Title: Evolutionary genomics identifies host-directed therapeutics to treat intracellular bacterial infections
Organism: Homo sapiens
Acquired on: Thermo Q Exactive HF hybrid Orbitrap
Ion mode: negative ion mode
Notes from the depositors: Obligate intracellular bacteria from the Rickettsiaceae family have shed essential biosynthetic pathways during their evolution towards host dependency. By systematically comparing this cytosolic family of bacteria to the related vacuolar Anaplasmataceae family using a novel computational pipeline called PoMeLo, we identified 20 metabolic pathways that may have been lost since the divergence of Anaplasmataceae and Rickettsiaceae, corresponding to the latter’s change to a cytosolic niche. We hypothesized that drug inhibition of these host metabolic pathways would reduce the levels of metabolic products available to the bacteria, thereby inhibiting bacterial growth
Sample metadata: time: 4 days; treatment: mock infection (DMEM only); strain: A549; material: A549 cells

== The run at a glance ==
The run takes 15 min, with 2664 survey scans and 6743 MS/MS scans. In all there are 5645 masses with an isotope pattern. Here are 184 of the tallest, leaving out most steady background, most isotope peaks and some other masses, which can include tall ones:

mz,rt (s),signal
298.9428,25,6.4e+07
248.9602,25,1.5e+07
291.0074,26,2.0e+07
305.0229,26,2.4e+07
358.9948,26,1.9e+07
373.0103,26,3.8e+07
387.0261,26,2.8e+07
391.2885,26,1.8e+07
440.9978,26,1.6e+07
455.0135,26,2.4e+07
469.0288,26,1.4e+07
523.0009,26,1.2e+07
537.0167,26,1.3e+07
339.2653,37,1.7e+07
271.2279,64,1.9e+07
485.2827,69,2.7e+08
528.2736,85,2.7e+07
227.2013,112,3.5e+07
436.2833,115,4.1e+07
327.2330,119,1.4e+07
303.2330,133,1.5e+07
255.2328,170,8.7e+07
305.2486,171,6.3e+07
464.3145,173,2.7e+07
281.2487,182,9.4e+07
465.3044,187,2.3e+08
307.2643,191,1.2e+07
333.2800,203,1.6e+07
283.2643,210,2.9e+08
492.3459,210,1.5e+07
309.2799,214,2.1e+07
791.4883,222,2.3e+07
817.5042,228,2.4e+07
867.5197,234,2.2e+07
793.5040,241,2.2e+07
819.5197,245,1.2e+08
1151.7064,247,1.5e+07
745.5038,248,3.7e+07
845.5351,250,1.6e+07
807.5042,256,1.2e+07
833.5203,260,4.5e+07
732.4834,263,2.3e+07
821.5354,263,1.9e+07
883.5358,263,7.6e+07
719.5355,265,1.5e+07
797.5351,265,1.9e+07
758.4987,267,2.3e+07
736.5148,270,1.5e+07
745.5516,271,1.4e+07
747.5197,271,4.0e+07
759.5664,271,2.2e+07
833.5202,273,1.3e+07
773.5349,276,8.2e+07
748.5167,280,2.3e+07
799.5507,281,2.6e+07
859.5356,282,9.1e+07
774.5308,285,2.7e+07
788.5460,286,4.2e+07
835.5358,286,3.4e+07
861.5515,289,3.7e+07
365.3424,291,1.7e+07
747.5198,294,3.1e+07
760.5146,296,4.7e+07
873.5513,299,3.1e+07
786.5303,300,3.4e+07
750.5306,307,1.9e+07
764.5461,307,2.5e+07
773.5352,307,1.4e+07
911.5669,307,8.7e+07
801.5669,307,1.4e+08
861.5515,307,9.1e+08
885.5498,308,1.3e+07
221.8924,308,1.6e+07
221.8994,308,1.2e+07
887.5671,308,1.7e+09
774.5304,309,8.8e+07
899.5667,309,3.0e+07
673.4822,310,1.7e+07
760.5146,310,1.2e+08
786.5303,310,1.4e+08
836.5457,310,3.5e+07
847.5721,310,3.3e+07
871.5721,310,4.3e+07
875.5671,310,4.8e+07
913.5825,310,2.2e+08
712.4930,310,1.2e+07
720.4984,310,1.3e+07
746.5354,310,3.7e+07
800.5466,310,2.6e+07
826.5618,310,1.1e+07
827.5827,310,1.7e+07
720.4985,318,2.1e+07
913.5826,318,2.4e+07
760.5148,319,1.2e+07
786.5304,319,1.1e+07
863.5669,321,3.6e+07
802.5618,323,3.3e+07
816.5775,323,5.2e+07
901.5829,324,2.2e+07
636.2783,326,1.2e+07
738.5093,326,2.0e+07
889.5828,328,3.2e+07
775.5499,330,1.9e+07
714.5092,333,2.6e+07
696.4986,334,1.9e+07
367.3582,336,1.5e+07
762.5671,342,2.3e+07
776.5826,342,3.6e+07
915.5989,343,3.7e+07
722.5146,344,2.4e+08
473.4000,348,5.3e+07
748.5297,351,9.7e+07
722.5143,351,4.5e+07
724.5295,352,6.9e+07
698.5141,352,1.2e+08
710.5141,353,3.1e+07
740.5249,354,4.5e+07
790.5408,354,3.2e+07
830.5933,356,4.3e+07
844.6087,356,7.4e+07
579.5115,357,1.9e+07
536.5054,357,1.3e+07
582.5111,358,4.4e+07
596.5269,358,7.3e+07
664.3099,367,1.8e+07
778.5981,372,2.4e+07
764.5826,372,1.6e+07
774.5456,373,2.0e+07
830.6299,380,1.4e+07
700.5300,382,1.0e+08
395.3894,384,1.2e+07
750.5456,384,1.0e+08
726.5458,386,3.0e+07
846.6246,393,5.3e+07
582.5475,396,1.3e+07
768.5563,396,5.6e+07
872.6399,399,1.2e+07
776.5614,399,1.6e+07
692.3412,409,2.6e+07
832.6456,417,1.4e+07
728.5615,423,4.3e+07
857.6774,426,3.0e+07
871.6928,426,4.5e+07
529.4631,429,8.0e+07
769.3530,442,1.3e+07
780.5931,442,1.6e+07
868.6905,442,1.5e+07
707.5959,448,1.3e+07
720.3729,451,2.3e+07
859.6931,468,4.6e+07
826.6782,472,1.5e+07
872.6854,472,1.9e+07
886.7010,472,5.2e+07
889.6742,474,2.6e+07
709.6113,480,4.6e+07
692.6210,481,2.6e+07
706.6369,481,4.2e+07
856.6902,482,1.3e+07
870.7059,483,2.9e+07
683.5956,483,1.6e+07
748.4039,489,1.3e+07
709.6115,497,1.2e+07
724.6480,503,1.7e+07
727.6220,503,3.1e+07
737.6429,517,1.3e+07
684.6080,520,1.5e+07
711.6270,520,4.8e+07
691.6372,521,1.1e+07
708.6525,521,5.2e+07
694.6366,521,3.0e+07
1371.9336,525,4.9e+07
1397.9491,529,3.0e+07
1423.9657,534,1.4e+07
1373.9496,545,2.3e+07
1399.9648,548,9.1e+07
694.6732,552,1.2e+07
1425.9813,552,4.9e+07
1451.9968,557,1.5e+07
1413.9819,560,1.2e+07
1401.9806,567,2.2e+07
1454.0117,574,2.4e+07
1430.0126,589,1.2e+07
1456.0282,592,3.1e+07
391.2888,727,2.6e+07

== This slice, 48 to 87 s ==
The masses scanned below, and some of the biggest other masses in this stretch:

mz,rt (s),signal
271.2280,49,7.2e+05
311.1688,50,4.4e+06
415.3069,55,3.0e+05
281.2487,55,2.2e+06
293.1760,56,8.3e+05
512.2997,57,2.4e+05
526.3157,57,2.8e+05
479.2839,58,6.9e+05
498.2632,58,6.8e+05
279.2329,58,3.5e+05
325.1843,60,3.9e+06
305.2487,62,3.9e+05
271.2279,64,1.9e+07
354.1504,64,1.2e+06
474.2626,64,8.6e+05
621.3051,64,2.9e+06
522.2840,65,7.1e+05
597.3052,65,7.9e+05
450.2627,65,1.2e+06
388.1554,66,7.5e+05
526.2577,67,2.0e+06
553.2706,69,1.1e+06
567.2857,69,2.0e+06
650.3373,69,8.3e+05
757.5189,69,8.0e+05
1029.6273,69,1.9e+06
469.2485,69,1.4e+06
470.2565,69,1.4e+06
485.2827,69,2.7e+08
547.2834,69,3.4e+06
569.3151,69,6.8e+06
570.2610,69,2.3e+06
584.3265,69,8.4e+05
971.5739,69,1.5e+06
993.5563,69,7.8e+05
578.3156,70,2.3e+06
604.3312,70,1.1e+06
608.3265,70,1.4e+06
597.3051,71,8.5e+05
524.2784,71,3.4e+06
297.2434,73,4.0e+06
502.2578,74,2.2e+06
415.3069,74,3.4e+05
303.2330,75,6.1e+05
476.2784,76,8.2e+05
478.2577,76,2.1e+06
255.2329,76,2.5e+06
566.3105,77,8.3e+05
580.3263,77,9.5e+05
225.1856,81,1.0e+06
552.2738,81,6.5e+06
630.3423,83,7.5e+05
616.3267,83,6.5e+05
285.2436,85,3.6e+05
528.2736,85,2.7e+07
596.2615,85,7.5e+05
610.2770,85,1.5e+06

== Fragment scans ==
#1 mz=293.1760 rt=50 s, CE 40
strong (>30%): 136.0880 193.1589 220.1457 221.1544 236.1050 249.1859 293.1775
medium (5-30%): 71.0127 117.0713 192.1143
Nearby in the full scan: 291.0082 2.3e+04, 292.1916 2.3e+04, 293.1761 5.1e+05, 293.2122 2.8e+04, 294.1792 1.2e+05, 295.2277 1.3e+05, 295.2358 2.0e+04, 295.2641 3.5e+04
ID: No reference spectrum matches. Formula: undetermined. Losses from the precursor: CO2 to 249.1859.

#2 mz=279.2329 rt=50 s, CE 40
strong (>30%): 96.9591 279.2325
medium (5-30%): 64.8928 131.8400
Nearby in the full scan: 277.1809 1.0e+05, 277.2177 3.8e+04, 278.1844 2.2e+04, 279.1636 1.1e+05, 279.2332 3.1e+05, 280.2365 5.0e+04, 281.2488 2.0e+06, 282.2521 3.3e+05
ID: Best ion formula, uncertain: C18H31O2-. This scan alone may not settle the call.

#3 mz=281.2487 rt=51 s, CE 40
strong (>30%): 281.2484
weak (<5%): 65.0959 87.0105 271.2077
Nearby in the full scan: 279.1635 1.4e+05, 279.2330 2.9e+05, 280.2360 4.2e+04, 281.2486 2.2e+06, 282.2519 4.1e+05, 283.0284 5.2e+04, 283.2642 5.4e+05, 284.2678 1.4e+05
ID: Best ion formula, uncertain: C18H33O2-. This scan alone may not settle the call.

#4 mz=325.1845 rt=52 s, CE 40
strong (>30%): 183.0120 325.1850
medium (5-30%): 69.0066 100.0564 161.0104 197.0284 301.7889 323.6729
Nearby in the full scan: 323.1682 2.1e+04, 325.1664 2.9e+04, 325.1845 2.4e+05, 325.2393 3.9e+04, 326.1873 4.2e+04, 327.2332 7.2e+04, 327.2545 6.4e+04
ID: Tentatively Dodecylbenzenesulfonic acid, CCCCCCCCCCCCc1ccc(S(=O)(=O)O)cc1 or a related isomer (C18H30O3S, [M-H]-).
Assigned peaks: 325.1850 precursor; 197.0284 C9H9O3S-; 183.0120 C8H7O3S-

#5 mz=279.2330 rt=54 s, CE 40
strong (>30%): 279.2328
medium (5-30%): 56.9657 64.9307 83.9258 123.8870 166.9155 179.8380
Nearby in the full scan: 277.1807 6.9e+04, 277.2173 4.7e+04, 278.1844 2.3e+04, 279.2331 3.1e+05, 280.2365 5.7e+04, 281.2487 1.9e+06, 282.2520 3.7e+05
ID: Best ion formula, uncertain: C18H31O2-. This scan alone may not settle the call.

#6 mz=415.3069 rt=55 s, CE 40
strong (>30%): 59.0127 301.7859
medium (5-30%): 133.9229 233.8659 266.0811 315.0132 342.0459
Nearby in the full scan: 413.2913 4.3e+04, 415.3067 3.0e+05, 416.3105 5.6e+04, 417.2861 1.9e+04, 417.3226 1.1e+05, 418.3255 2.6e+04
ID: Best ion formula, uncertain: C23H43O6-. This scan alone may not settle the call. Much of the strong signal is not assigned to this ion.

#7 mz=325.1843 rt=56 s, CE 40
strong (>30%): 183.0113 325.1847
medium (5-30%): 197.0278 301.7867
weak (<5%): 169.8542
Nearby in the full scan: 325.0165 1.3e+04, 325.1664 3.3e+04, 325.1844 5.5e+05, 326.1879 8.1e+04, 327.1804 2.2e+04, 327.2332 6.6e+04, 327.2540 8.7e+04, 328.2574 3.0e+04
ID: Ion C18H29O3S-, likely [M-H]- of C18H30O3S; structure open. This scan alone may not settle the call.
Ranked candidates for C18H30O3S [M-H]-: Dodecylbenzenesulfonic acid, CCCCCCCCCCCCc1ccc(S(=O)(=O)O)cc1: 29%; 4-dodecan-3-ylbenzenesulfonic acid, CCCCCCCCCC(CC)c1ccc(S(=O)(=O)O)cc1: 5%; 2-dodecylbenzenesulfonic acid, CCCCCCCCCCCCc1ccccc1S(=O)(=O)O: 4%; 3-dodecylbenzenesulfonic acid, CCCCCCCCCCCCc1cccc(S(=O)(=O)O)c1: 3%; not listed: 59%
Assigned peaks: 325.1847 precursor; 197.0278 C9H9O3S-; 183.0113 C8H7O3S-

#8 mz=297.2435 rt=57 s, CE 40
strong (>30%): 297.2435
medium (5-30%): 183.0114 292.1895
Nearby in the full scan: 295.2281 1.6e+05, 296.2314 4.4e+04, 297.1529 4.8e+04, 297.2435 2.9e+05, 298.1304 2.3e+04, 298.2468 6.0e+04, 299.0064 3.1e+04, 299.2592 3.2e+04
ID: The ion is C18H33O3-. This scan alone may not settle the call.

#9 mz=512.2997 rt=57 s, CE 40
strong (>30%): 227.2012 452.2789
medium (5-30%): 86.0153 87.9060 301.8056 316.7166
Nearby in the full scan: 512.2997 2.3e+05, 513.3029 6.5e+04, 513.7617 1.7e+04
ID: Level 3: LPC 14:0 | C22H46NO7P | [M+HCOO]-.
Assigned peaks: 227.2012 C14H27O2-

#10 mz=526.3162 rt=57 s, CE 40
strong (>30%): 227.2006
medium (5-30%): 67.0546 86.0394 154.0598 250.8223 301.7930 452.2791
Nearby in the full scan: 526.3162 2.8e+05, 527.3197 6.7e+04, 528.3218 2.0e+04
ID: Appears at about the same time as scan 9, and the two masses fit one molecule, C22H46NO7P, as [M+HCOO]- there and [M+CH3COO]- here. A weak lead: LPC 14:0, C22H46NO7P, [M+CH3COO]-.
Assigned peaks: 227.2006 C14H27O2-; 67.0546 C5H7-

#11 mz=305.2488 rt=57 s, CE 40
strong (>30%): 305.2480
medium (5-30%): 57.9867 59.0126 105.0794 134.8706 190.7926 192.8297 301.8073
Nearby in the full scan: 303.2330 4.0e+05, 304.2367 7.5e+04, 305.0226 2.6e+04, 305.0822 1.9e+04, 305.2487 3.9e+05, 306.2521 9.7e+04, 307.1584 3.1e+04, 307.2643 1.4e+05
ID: Best ion formula, uncertain: C20H33O2-. This scan alone may not settle the call.

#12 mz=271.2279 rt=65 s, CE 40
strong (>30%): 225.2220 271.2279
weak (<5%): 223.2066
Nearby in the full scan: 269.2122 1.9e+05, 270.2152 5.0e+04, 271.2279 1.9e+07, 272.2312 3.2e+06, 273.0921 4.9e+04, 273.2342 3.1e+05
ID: The ion is C16H31O3-. Likely class: Fatty Acyls.
Assigned peaks: 271.2279 precursor; 225.2220 C15H29O- loss of CH2O2; 223.2066 C15H27O- loss of CH4O2

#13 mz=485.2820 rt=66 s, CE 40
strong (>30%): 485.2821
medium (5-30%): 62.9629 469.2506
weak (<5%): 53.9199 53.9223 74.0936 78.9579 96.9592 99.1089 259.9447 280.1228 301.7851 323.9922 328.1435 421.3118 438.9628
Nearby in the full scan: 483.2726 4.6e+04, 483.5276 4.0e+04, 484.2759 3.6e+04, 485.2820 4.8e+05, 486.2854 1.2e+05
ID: Best ion formula, uncertain: C29H42O4P-. This scan alone may not settle the call.

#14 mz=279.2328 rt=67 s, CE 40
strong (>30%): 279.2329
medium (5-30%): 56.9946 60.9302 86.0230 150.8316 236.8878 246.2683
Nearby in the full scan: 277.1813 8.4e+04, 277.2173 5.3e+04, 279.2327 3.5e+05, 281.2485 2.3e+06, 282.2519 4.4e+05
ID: Best ion formula, uncertain: C18H31O2-. This scan alone may not settle the call.

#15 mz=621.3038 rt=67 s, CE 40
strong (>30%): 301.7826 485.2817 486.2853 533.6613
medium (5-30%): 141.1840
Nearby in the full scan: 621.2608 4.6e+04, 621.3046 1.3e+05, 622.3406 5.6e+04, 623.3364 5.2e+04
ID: The ion is C29H50O12P-. This scan alone may not settle the call. Much of the strong signal is not assigned to this ion.

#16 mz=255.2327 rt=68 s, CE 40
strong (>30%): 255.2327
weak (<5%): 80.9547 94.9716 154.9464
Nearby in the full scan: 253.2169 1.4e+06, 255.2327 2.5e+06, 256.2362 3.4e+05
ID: Best ion formula, uncertain: C16H31O2-. This scan alone may not settle the call.

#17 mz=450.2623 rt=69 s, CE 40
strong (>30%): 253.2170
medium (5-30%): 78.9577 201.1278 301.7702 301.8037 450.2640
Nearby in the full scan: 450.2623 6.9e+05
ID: Ion C21H41NO7P-, likely [M-H]- of C21H42NO7P; structure open. This scan alone may not settle the call.
Assigned peaks: 450.2640 precursor; 253.2170 C16H29O2-; 201.1278 C14H17O-

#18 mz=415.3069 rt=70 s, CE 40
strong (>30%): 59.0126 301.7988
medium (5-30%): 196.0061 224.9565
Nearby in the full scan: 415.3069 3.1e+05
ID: Best ion formula, uncertain: C23H43O6-. This scan alone may not settle the call.

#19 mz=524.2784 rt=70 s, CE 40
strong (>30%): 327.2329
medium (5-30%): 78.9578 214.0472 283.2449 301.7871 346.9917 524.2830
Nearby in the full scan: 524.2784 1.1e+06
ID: LPE 22:6, C27H44NO7P, [M-H]-; lysophosphatidylethanolamine by its class-specific fragments.
Assigned peaks: 524.2830 precursor; 327.2329 C22H31O2-

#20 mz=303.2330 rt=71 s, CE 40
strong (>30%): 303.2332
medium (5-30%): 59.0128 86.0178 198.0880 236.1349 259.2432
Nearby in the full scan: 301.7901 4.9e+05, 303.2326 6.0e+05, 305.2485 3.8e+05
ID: The ion is C20H31O2-. This scan alone may not settle the call.

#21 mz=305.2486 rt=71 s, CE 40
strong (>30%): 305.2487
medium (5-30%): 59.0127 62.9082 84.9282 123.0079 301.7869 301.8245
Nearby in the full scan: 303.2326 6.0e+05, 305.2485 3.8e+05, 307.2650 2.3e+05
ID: Best ion formula, uncertain: C20H33O2-. This scan alone may not settle the call.

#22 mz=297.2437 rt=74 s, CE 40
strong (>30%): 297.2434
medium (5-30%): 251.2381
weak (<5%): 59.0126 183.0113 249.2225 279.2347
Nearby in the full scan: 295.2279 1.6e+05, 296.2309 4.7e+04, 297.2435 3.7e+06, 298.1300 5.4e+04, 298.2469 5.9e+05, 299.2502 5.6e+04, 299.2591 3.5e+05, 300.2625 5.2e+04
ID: The ion is C18H33O3-. Likely class: Fatty Acyls.
Assigned peaks: 297.2434 precursor; 251.2381 C17H31O- loss of CH2O2; 249.2225 C17H29O- loss of CH4O2

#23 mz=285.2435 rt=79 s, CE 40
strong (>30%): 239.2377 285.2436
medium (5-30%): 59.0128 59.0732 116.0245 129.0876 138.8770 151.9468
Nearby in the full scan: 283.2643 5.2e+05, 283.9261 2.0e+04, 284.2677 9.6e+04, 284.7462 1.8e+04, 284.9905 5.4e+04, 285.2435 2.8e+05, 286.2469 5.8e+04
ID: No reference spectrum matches. Candidate ion formulas, none certain: C17H33O3-, score 0.51. If C17H33O3-: fragments: 239.2377 C16H31O-, 59.0128 C2H3O2-. Losses from the precursor: CH2O2 to 239.2377.

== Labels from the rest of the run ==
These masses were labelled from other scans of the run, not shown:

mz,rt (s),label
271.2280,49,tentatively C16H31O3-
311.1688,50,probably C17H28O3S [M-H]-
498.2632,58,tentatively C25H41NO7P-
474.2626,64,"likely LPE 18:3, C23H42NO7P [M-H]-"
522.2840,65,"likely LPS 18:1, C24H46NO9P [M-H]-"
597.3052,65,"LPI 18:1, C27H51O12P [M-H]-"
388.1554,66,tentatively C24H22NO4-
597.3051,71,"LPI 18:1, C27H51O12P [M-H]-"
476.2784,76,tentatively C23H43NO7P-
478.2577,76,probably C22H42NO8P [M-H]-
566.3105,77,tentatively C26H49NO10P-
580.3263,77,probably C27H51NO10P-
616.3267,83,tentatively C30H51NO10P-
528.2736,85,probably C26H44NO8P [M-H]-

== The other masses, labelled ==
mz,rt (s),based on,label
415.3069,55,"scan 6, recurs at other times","tentatively C23H43O6- (the spectrum may be mixed) (perhaps background, or a peak's tail)"
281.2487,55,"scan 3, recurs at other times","tentatively C18H33O2- (perhaps background, or a peak's tail)"
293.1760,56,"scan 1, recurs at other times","unknown (perhaps background, or a peak's tail)"
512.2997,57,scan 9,"LPC 14:0, C22H46NO7P [M+HCOO]-"
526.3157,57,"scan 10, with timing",probably [M+CH3COO]- of the molecule that gives 512.2997 (LPC 14:0)
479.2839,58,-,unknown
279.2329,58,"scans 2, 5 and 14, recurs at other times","tentatively C18H31O2- (perhaps background, or a peak's tail)"
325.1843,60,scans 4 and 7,"tentatively Dodecylbenzenesulfonic acid or an isomer, C18H30O3S [M-H]-, usually a lab contaminant"
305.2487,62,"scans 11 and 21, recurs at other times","tentatively C20H33O2- (perhaps background, or a peak's tail)"
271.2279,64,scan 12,C16H31O3-
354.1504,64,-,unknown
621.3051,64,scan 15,probably C29H50O12P- (the spectrum may be mixed)
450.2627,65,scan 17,probably C21H42NO7P [M-H]-
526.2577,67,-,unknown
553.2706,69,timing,probably [M-H+HCOONa]- of the molecule that gives 485.2827 (tentatively C29H43O4P)
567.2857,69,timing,probably [M-H+CH3COONa]- of the molecule that gives 485.2827 (tentatively C29H43O4P)
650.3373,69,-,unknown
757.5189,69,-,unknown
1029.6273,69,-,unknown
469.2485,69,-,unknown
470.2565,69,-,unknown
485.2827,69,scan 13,"tentatively C29H42O4P-, which with 553.2706, 567.2857, 971.5739 and 993.5563 fits [M-H]- of C29H43O4P"
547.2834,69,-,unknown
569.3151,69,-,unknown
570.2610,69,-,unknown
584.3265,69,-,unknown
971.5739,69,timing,probably [2M-H]- of the molecule that gives 485.2827 (tentatively C29H43O4P)
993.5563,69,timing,probably [2M+Na-2H]- of the molecule that gives 485.2827 (tentatively C29H43O4P)
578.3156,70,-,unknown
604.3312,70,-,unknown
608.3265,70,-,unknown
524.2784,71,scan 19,"LPE 22:6, C27H44NO7P [M-H]-"
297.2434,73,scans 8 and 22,probably C18H33O3-
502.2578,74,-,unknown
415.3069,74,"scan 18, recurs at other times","tentatively C23H43O6- (perhaps background, or a peak's tail)"
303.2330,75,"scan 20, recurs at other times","probably C20H31O2- (perhaps background, or a peak's tail)"
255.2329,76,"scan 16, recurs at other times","tentatively C16H31O2- (perhaps background, or a peak's tail)"
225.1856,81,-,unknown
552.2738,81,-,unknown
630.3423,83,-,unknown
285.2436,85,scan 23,unknown
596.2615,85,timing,probably [M-H+HCOONa]- of the molecule that gives 528.2736 (C26H44NO8P)
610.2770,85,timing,probably [M-H+CH3COONa]- of the molecule that gives 528.2736 (C26H44NO8P)

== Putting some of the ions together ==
- At 57 s, 2 masses probably come from one molecule, LPC 14:0 (C22H46NO7P): 512.2997 [M+HCOO]- and 526.3157 [M+CH3COO]-.
- At 69 s, 5 masses probably come from one molecule, C29H43O4P: 485.2827 [M-H]-, 553.2706 [M-H+HCOONa]-, 567.2857 [M-H+CH3COONa]-, 971.5739 [2M-H]- and 993.5563 [2M+Na-2H]-.
- At 85 s, 3 masses probably come from one molecule, C26H44NO8P: 528.2736 [M-H]-, 596.2615 [M-H+HCOONa]- and 610.2770 [M-H+CH3COONa]-.